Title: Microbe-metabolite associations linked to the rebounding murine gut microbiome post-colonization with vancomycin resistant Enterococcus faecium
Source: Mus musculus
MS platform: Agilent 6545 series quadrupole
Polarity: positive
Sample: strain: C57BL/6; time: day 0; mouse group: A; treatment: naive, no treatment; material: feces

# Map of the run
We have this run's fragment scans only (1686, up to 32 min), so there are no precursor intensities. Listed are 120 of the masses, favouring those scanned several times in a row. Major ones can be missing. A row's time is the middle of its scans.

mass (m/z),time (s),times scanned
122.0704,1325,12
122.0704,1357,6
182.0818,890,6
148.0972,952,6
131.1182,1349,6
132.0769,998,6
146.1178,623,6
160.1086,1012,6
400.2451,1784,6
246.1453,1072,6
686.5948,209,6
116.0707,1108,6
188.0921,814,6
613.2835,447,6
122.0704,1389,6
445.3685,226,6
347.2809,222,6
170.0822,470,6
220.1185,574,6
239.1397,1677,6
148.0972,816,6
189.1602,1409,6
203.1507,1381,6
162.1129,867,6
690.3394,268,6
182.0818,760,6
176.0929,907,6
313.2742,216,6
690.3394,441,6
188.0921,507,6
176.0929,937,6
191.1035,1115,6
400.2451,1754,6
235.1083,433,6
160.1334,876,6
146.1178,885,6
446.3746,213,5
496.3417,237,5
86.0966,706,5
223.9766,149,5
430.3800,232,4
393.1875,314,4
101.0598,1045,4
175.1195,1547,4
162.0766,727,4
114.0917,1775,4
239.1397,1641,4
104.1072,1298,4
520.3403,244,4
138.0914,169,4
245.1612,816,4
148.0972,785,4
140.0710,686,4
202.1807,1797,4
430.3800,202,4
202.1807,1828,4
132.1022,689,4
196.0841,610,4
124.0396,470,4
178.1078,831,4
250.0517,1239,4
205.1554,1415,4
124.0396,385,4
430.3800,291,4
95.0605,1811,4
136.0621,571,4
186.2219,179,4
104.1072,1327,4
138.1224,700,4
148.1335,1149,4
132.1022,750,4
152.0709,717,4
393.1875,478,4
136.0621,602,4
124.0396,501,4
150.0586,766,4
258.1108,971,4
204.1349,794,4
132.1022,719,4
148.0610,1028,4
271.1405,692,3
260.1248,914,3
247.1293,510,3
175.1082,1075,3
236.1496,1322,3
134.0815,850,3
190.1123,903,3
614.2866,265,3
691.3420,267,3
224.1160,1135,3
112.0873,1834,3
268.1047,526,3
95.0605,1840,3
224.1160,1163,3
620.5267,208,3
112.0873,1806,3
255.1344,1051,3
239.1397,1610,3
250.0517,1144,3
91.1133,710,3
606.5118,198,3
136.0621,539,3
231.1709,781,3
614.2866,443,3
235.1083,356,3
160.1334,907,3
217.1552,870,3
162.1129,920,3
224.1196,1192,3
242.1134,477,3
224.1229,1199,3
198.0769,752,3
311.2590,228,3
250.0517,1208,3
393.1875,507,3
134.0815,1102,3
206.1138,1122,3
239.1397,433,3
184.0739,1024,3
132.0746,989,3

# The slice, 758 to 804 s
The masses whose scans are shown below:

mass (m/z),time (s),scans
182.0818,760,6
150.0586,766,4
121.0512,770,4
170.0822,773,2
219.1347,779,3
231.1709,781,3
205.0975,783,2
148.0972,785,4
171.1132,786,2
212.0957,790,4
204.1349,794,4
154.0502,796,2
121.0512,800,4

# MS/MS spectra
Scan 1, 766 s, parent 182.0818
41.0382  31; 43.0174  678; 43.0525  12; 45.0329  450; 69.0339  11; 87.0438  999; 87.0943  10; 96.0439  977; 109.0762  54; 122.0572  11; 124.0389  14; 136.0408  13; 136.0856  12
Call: Ion C9H12NO3+, likely [M]+ of C9H12NO3; structure open.
Candidates for C9H12NO3 [M]+, with the chance of each:
- O=C(O)CCC[n+]1cccc(O)c1 (in silico) 20%
- other 80%
Peak assignments:
- 43.0174 C2H3O+ loss of C7H9NO2
- 45.0329 C2H5O+ loss of C7H7NO2
- 87.0438 C4H7O2+ loss of C5H5NO
- 96.0439 C5H6NO+ loss of C4H6O2

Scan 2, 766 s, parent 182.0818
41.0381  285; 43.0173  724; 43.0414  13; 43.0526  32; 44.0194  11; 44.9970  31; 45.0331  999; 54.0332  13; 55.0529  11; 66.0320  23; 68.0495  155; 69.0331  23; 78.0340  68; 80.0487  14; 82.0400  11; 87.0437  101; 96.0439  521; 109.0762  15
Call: Ion C9H12NO3+, likely [M]+ of C9H12NO3; structure open.
Candidates for C9H12NO3 [M]+, with the chance of each:
- O=C(O)CCC[n+]1cccc(O)c1 (in silico) 20%
- other 80%
Peak assignments:
- 41.0381 C3H5+ loss of C6H7NO3
- 43.0173 C2H3O+ loss of C7H9NO2
- 45.0331 C2H5O+ loss of C7H7NO2
- 68.0495 C4H6N+ loss of C5H6O3
- 78.0340 C5H4N+ loss of C4H8O3
- 87.0437 C4H7O2+ loss of C5H5NO
- 96.0439 C5H6NO+ loss of C4H6O2

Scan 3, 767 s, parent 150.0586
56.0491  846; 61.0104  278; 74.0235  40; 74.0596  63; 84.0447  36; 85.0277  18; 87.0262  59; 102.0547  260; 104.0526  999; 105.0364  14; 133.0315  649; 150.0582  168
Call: Putatively Methionine (C5H11NO2S, [M+H]+): CSCCC(N)C(=O)O.
Peak assignments:
- 56.0491 C3H6N+ loss of C2H6O2S
- 61.0104 C2H5S+ loss of C3H7NO2
- 74.0235 C2H4NO2+ loss of C3H8S
- 74.0596 C3H8NO+ loss of C2H4OS
- 84.0447 C4H6NO+
- 85.0277 C4H5O2+
- 87.0262 C4H7S+ loss of CH5NO2
- 102.0547 C4H8NO2+ loss of CH4S
- 104.0526 C4H10NS+ loss of CH2O2
- 105.0364 C4H9OS+ loss of CH3NO
- 133.0315 C5H9O2S+ loss of NH3
- 150.0582 precursor

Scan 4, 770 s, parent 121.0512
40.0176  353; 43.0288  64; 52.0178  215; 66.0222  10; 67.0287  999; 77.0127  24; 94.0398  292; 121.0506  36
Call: Putatively Purine (C5H4N4, [M+H]+): c1ncc2nc[nH]c2n1.
Peak assignments:
- 40.0176 C2H2N+ loss of C3H3N3
- 52.0178 C3H2N+ loss of C2H3N3
- 67.0287 C3H3N2+ loss of C2H2N2
- 94.0398 C4H4N3+ loss of HCN
- 121.0506 precursor

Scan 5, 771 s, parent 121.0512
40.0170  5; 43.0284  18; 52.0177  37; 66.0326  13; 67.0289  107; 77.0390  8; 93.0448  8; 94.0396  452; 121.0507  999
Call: C5H4N4, seen as [M+H]+. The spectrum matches Purine, c1ncc2nc[nH]c2n1 (MSI level 2).
Peak assignments:
- 52.0177 C3H2N+ loss of C2H3N3
- 67.0289 C3H3N2+ loss of C2H2N2
- 94.0396 C4H4N3+ loss of HCN
- 121.0507 precursor

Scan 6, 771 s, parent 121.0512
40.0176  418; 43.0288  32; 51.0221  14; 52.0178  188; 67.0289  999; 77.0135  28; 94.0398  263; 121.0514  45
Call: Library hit: Purine; C5H4N4; [M+H]+; c1ncc2nc[nH]c2n1.
Peak assignments:
- 40.0176 C2H2N+ loss of C3H3N3
- 52.0178 C3H2N+ loss of C2H3N3
- 67.0289 C3H3N2+ loss of C2H2N2
- 94.0398 C4H4N3+ loss of HCN
- 121.0514 precursor

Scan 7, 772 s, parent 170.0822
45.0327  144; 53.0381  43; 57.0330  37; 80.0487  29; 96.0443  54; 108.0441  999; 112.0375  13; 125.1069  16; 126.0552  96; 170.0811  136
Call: Ion formula C8H12NO3+; adduct and structure open. Likely class: Pyridines and derivatives.
Peak assignments:
- 45.0327 C2H5O+ loss of C6H7NO2
- 53.0381 C4H5+ loss of C4H7NO3
- 96.0443 C5H6NO+ loss of C3H6O2
- 108.0441 C6H6NO+ loss of C2H6O2
- 126.0552 C6H8NO2+ loss of C2H4O
- 170.0811 precursor

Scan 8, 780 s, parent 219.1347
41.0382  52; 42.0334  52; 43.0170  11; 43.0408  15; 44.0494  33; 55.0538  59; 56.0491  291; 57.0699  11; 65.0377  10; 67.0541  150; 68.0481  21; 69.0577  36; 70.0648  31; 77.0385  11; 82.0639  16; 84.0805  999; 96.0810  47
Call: Ion C9H19N2O4+, likely [M+H]+ of C9H18N2O4; structure open. Likely class: Carboxylic acids and derivatives.
Peak assignments:
- 41.0382 C3H5+ loss of C6H14N2O4
- 42.0334 C2H4N+ loss of C7H15NO4
- 55.0538 C4H7+ loss of C5H12N2O4
- 56.0491 C3H6N+ loss of C6H13NO4
- 67.0541 C5H7+ loss of C4H12N2O4
- 84.0805 C5H10N+ loss of C4H9NO4
- 96.0810 C6H10N+ loss of C3H9NO4

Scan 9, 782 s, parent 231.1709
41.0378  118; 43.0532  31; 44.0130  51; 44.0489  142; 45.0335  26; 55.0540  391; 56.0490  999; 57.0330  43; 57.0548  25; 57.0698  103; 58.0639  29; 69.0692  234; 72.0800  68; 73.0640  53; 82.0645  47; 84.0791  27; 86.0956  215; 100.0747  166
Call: Ion C11H23N2O3+, likely [M+H]+ of C11H22N2O3; structure open.
Candidates for C11H22N2O3 [M+H]+, with the chance of each:
- 2-(5-aminopentanoylamino)-4-methylpentanoic acid, CC(C)CC(NC(=O)CCCCN)C(=O)O 11%
- 2-(5-aminopentanoylamino)-3-methylpentanoic acid, CCC(C)C(NC(=O)CCCCN)C(=O)O (in silico) 8%
- other 81%
Peak assignments:
- 41.0378 C3H5+ loss of C8H18N2O3
- 44.0130 CH2NO+ loss of C10H21NO2
- 44.0489 C2H6N+ loss of C9H17NO3
- 55.0540 C4H7+ loss of C7H16N2O3
- 56.0490 C3H6N+ loss of C8H17NO3
- 57.0330 C3H5O+ loss of C8H18N2O2
- 57.0698 C4H9+ loss of C7H14N2O3
- 69.0692 C5H9+ loss of C6H14N2O3
- 72.0800 C4H10N+ loss of C7H13NO3
- 73.0640 C4H9O+ loss of C7H14N2O2
- 82.0645 C5H8N+ loss of C6H15NO3
- 86.0956 C5H12N+ loss of C6H11NO3
- 100.0747 C5H10NO+ loss of C6H13NO2

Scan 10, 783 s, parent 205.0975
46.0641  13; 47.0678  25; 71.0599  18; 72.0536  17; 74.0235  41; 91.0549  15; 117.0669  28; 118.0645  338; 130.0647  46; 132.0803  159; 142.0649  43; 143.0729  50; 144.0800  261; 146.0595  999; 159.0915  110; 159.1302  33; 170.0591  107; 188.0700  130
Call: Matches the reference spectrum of Tryptophan. Formula C11H12N2O2, ion [M+H]+, structure NC(Cc1c[nH]c2ccccc12)C(=O)O.
Peak assignments:
- 74.0235 C2H4NO2+ loss of C9H9N
- 91.0549 C7H7+ loss of C4H6N2O2
- 118.0645 C8H8N+ (piece *c1c[nH]c2ccccc12)
- 130.0647 C9H8N+ indolylmethyl (quinolinium)
- 132.0803 C9H10N+ (piece *Cc1c[nH]c2ccccc12)
- 142.0649 C10H8N+ loss of CH5NO2
- 144.0800 C10H10N+ loss of CH3NO2
- 146.0595 C9H8NO+ loss of C2H5NO
- 159.0915 C10H11N2+ tryptophan immonium
- 170.0591 C11H8NO+ loss of H2O + NH3
- 188.0700 C11H10NO2+ loss of NH3

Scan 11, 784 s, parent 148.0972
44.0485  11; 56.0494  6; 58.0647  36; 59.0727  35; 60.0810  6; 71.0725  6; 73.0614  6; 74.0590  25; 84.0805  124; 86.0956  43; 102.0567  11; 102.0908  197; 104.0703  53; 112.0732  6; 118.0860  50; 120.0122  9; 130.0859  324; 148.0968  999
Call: Ion formula C6H14NO3+; adduct and structure open.
Peak assignments:
- 58.0647 C3H8N+ loss of C3H6O3
- 74.0590 C3H8NO+ loss of C3H6O2
- 84.0805 C5H10N+ loss of CH2O2 + H2O
- 86.0956 C5H12N+ loss of CH2O3
- 102.0908 C5H12NO+ loss of CH2O2
- 104.0703 C4H10NO2+ loss of C2H4O
- 118.0860 C5H12NO2+ loss of CH2O
- 130.0859 C6H12NO2+ loss of H2O
- 148.0968 precursor

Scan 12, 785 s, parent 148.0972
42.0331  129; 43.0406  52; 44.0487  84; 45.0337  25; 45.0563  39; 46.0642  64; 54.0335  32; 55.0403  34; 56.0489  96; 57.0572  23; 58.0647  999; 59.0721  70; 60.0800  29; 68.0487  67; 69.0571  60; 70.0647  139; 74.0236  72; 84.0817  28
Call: Ion formula C6H14NO3+; adduct and structure open.
Peak assignments:
- 42.0331 C2H4N+ loss of C4H10O3
- 44.0487 C2H6N+ loss of C4H8O3
- 46.0642 C2H8N+ loss of C4H6O3
- 56.0489 C3H6N+ loss of C3H8O3
- 58.0647 C3H8N+ loss of C3H6O3
- 68.0487 C4H6N+
- 70.0647 C4H8N+ loss of C2H6O3
- 74.0236 C2H4NO2+ loss of C4H10O

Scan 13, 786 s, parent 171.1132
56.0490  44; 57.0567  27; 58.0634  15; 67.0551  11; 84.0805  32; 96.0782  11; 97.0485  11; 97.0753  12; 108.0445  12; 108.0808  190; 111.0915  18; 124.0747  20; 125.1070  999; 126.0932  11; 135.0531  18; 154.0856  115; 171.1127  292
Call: Ion C8H15N2O2+, likely [M+H]+ of C8H14N2O2; structure open. Likely class: Carboxylic acids and derivatives.
Peak assignments:
- 56.0490 C3H6N+ loss of C5H9NO2
- 108.0808 C7H10N+ loss of CH5NO2
- 125.1070 C7H13N2+ loss of CH2O2
- 154.0856 C8H12NO2+ loss of NH3
- 171.1127 precursor

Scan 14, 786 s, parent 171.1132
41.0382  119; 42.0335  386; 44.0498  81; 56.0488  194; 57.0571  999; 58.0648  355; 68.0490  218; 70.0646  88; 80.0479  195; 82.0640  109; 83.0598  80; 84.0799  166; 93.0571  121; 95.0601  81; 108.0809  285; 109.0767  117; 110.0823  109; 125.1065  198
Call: Ion C8H15N2O2+, likely [M+H]+ of C8H14N2O2; structure open.
Peak assignments:
- 41.0382 C3H5+ loss of C5H10N2O2
- 42.0335 C2H4N+ loss of C6H11NO2
- 44.0498 C2H6N+ loss of C6H9NO2
- 56.0488 C3H6N+ loss of C5H9NO2
- 58.0648 C3H8N+ loss of C5H7NO2
- 68.0490 C4H6N+ loss of C4H9NO2
- 70.0646 C4H8N+ loss of C4H7NO2
- 82.0640 C5H8N+ loss of C3H7NO2
- 83.0598 C4H7N2+ loss of C4H8O2
- 84.0799 C5H10N+ loss of C3H5NO2
- 93.0571 C6H7N+•
- 95.0601 C5H7N2+ loss of C3H8O2
- 108.0809 C7H10N+ loss of CH5NO2
- 109.0767 C6H9N2+ loss of C2H6O2
- 125.1065 C7H13N2+ loss of CH2O2

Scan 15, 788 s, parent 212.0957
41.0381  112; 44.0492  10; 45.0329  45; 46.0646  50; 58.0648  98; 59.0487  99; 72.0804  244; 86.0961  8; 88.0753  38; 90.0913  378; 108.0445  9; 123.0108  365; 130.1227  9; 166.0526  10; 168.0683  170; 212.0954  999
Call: Ion formula C7H18NO4S+; adduct and structure open.
Peak assignments:
- 41.0381 C3H5+
- 45.0329 C2H5O+ loss of C5H13NO3S
- 46.0646 C2H8N+ loss of C5H10O4S
- 58.0648 C3H8N+ loss of C4H10O4S
- 59.0487 C3H7O+ loss of C4H11NO3S
- 72.0804 C4H10N+ loss of C3H8O4S
- 88.0753 C4H10NO+ loss of C3H8O3S
- 90.0913 C4H12NO+ loss of C3H6O3S
- 123.0108 C3H7O3S+ loss of C4H11NO
- 168.0683 C5H14NO3S+ loss of C2H4O
- 212.0954 precursor

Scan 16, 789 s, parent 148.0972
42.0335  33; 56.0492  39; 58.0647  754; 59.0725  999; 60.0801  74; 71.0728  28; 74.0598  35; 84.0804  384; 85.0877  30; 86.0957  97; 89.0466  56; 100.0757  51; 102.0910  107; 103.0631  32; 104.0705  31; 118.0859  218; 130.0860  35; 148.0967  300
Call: Ion formula C6H14NO3+; adduct and structure open.
Peak assignments:
- 58.0647 C3H8N+ loss of C3H6O3
- 60.0801 C3H10N+ loss of C3H4O3
- 84.0804 C5H10N+ loss of CH2O2 + H2O
- 86.0957 C5H12N+ loss of CH2O3
- 100.0757 C5H10NO+ loss of CH4O2
- 102.0910 C5H12NO+ loss of CH2O2
- 118.0859 C5H12NO2+ loss of CH2O
- 148.0967 precursor

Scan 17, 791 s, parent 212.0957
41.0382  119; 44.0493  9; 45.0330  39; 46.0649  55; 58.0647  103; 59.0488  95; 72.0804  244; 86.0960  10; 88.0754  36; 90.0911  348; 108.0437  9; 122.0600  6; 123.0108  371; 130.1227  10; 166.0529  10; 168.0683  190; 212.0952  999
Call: Ion formula C7H18NO4S+; adduct and structure open.
Peak assignments:
- 41.0382 C3H5+
- 45.0330 C2H5O+ loss of C5H13NO3S
- 46.0649 C2H8N+ loss of C5H10O4S
- 58.0647 C3H8N+ loss of C4H10O4S
- 59.0488 C3H7O+ loss of C4H11NO3S
- 72.0804 C4H10N+ loss of C3H8O4S
- 88.0754 C4H10NO+ loss of C3H8O3S
- 90.0911 C4H12NO+ loss of C3H6O3S
- 123.0108 C3H7O3S+ loss of C4H11NO
- 168.0683 C5H14NO3S+ loss of C2H4O
- 212.0952 precursor

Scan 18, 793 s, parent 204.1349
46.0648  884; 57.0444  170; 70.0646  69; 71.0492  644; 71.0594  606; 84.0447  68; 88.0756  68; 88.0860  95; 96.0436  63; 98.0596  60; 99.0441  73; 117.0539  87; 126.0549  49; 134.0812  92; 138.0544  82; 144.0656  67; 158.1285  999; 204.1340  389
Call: Ion C8H18N3O3+, likely [M+H]+ of C8H17N3O3; structure open.
Peak assignments:
- 46.0648 C2H8N+ loss of C6H10N2O3
- 57.0444 C2H5N2+ loss of C6H13NO3
- 70.0646 C4H8N+ loss of C4H10N2O3
- 71.0492 C4H7O+ loss of C4H11N3O2
- 71.0594 C3H7N2+ loss of C5H11NO3
- 84.0447 C4H6NO+ loss of C4H12N2O2
- 88.0756 C4H10NO+ loss of C4H8N2O2
- 88.0860 C3H10N3+ loss of C5H8O3
- 96.0436 C5H6NO+
- 98.0596 C5H8NO+ loss of C3H10N2O2
- 99.0441 C5H7O2+ loss of C3H11N3O
- 117.0539 C5H9O3+ loss of C3H9N3
- 126.0549 C6H8NO2+
- 134.0812 C5H12NO3+ loss of C3H6N2
- 144.0656 C6H10NO3+ loss of C2H8N2
- 158.1285 C7H16N3O+ loss of CH2O2
- 204.1340 precursor

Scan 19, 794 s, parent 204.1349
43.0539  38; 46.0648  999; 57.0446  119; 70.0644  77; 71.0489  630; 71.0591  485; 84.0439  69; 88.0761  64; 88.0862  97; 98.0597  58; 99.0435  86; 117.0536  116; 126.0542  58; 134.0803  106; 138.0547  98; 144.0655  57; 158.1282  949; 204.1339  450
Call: Ion C8H18N3O3+, likely [M+H]+ of C8H17N3O3; structure open.
Peak assignments:
- 46.0648 C2H8N+ loss of C6H10N2O3
- 57.0446 C2H5N2+ loss of C6H13NO3
- 70.0644 C4H8N+ loss of C4H10N2O3
- 71.0489 C4H7O+ loss of C4H11N3O2
- 84.0439 C4H6NO+ loss of C4H12N2O2
- 88.0761 C4H10NO+ loss of C4H8N2O2
- 88.0862 C3H10N3+ loss of C5H8O3
- 98.0597 C5H8NO+ loss of C3H10N2O2
- 99.0435 C5H7O2+ loss of C3H11N3O
- 117.0536 C5H9O3+ loss of C3H9N3
- 126.0542 C6H8NO2+
- 134.0803 C5H12NO3+ loss of C3H6N2
- 144.0655 C6H10NO3+ loss of C2H8N2
- 158.1282 C7H16N3O+ loss of CH2O2
- 204.1339 precursor

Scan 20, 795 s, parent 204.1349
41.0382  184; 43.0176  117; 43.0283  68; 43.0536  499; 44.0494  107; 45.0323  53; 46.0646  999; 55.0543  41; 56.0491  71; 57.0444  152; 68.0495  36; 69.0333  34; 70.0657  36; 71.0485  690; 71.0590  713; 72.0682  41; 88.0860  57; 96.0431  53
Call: Ion C8H18N3O3+, likely [M+H]+ of C8H17N3O3; structure open. Likely class: Carboxylic acids and derivatives.
Peak assignments:
- 41.0382 C3H5+ loss of C5H13N3O3
- 43.0176 C2H3O+ loss of C6H15N3O2
- 43.0536 C3H7+ loss of C5H11N3O3
- 44.0494 C2H6N+ loss of C6H12N2O3
- 46.0646 C2H8N+ loss of C6H10N2O3
- 55.0543 C4H7+ loss of C4H11N3O3
- 56.0491 C3H6N+ loss of C5H12N2O3
- 57.0444 C2H5N2+ loss of C6H13NO3
- 71.0485 C4H7O+ loss of C4H11N3O2
- 88.0860 C3H10N3+ loss of C5H8O3

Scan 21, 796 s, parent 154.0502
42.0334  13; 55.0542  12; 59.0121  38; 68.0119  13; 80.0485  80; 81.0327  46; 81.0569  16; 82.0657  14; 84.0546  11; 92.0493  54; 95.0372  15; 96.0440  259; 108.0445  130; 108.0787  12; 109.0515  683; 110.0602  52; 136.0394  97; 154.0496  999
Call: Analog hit: 3-Pyridylacetic acid | O=C(O)Cc1cccnc1 | [M+H]+ | delta +15.9949 | +O. That gives C7H7NO3 ([M+H]+). Most simply an extra oxygen (hydroxylated or oxidized form), position undetermined. Treat the relationship as a lead only.
Peak assignments:
- 80.0485 C5H6N+ loss of C2H2O3
- 81.0327 C5H5O+ loss of C2H3NO2
- 82.0657 C5H8N+ loss of C2O3
- 92.0493 C6H6N+ loss of CH2O3
- 96.0440 C5H6NO+ loss of C2H2O2
- 108.0445 C6H6NO+ loss of CH2O2
- 109.0515 C6H7NO+•
- 110.0602 C6H8NO+ loss of CO2
- 136.0394 C7H6NO2+ loss of H2O
- 154.0496 precursor

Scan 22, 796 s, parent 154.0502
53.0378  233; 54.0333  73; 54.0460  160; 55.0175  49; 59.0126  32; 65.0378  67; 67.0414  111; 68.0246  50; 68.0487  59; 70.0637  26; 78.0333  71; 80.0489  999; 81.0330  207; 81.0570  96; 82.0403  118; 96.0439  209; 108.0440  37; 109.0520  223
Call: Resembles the [M+H]+ spectrum of Isonicotinic acid (O=C(O)c1ccncc1, m/z 124.0393); the precursor differs by +CH2O. Formula C7H7NO3, [M+H]+. The scaffold is a hypothesis.
Peak assignments:
- 53.0378 C4H5+ loss of C3H3NO3
- 68.0487 C4H6N+ loss of C3H2O3
- 78.0333 C5H4N+ loss of C2H4O3
- 80.0489 C5H6N+ loss of C2H2O3
- 81.0330 C5H5O+ loss of C2H3NO2
- 96.0439 C5H6NO+ loss of C2H2O2
- 108.0440 C6H6NO+ loss of CH2O2
- 109.0520 C6H7NO+•

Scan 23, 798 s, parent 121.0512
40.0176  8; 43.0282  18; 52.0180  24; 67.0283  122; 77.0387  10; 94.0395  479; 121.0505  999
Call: Purine, C5H4N4, [M+H]+, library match (level 2). SMILES n1cnc2[nH]cnc2c1.
Peak assignments:
- 40.0176 C2H2N+ loss of C3H3N3
- 52.0180 C3H2N+ loss of C2H3N3
- 67.0283 C3H3N2+ loss of C2H2N2
- 94.0395 C4H4N3+ loss of HCN
- 121.0505 precursor

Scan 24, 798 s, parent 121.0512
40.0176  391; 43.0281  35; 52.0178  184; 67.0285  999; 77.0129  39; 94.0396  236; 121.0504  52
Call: [M+H]+, C5H4N4, c1ncc2nc[nH]c2n1, Purine [level 2] Isomers are not excluded.
Peak assignments:
- 40.0176 C2H2N+ loss of C3H3N3
- 52.0178 C3H2N+ loss of C2H3N3
- 67.0285 C3H3N2+ loss of C2H2N2
- 94.0396 C4H4N3+ loss of HCN
- 121.0504 precursor

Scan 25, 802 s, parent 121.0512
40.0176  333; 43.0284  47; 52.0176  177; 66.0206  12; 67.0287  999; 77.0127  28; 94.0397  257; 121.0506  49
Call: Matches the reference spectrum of Purine. Formula C5H4N4, ion [M+H]+, structure c12ncncc1nc[nH]2. No standard was run, so an isomer is possible.
Peak assignments:
- 40.0176 C2H2N+ loss of C3H3N3
- 52.0176 C3H2N+ loss of C2H3N3
- 67.0287 C3H3N2+ loss of C2H2N2
- 94.0397 C4H4N3+ loss of HCN
- 121.0506 precursor

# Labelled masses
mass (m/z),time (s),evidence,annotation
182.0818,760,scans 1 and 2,probably C9H12NO3 [M]+
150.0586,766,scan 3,"putatively Methionine, C5H11NO2S [M+H]+"
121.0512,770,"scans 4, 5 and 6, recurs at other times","putatively Purine, C5H4N4 [M+H]+ (perhaps background, or a peak's tail)"
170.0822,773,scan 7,C8H12NO3+
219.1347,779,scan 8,probably C9H18N2O4 [M+H]+
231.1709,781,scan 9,probably C11H22N2O3 [M+H]+
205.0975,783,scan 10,"putatively Tryptophan, C11H12N2O2 [M+H]+"
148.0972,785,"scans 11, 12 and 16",C6H14NO3+
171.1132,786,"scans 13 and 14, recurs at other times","probably C8H14N2O2 [M+H]+ (perhaps background, or a peak's tail)"
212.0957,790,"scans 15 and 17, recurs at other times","C7H18NO4S+ (perhaps background, or a peak's tail)"
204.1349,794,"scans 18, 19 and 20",probably C8H17N3O3 [M+H]+
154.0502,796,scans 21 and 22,probably C7H7NO3 [M+H]+
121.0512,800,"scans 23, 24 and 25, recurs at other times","putatively Purine, C5H4N4 [M+H]+ (perhaps background, or a peak's tail)"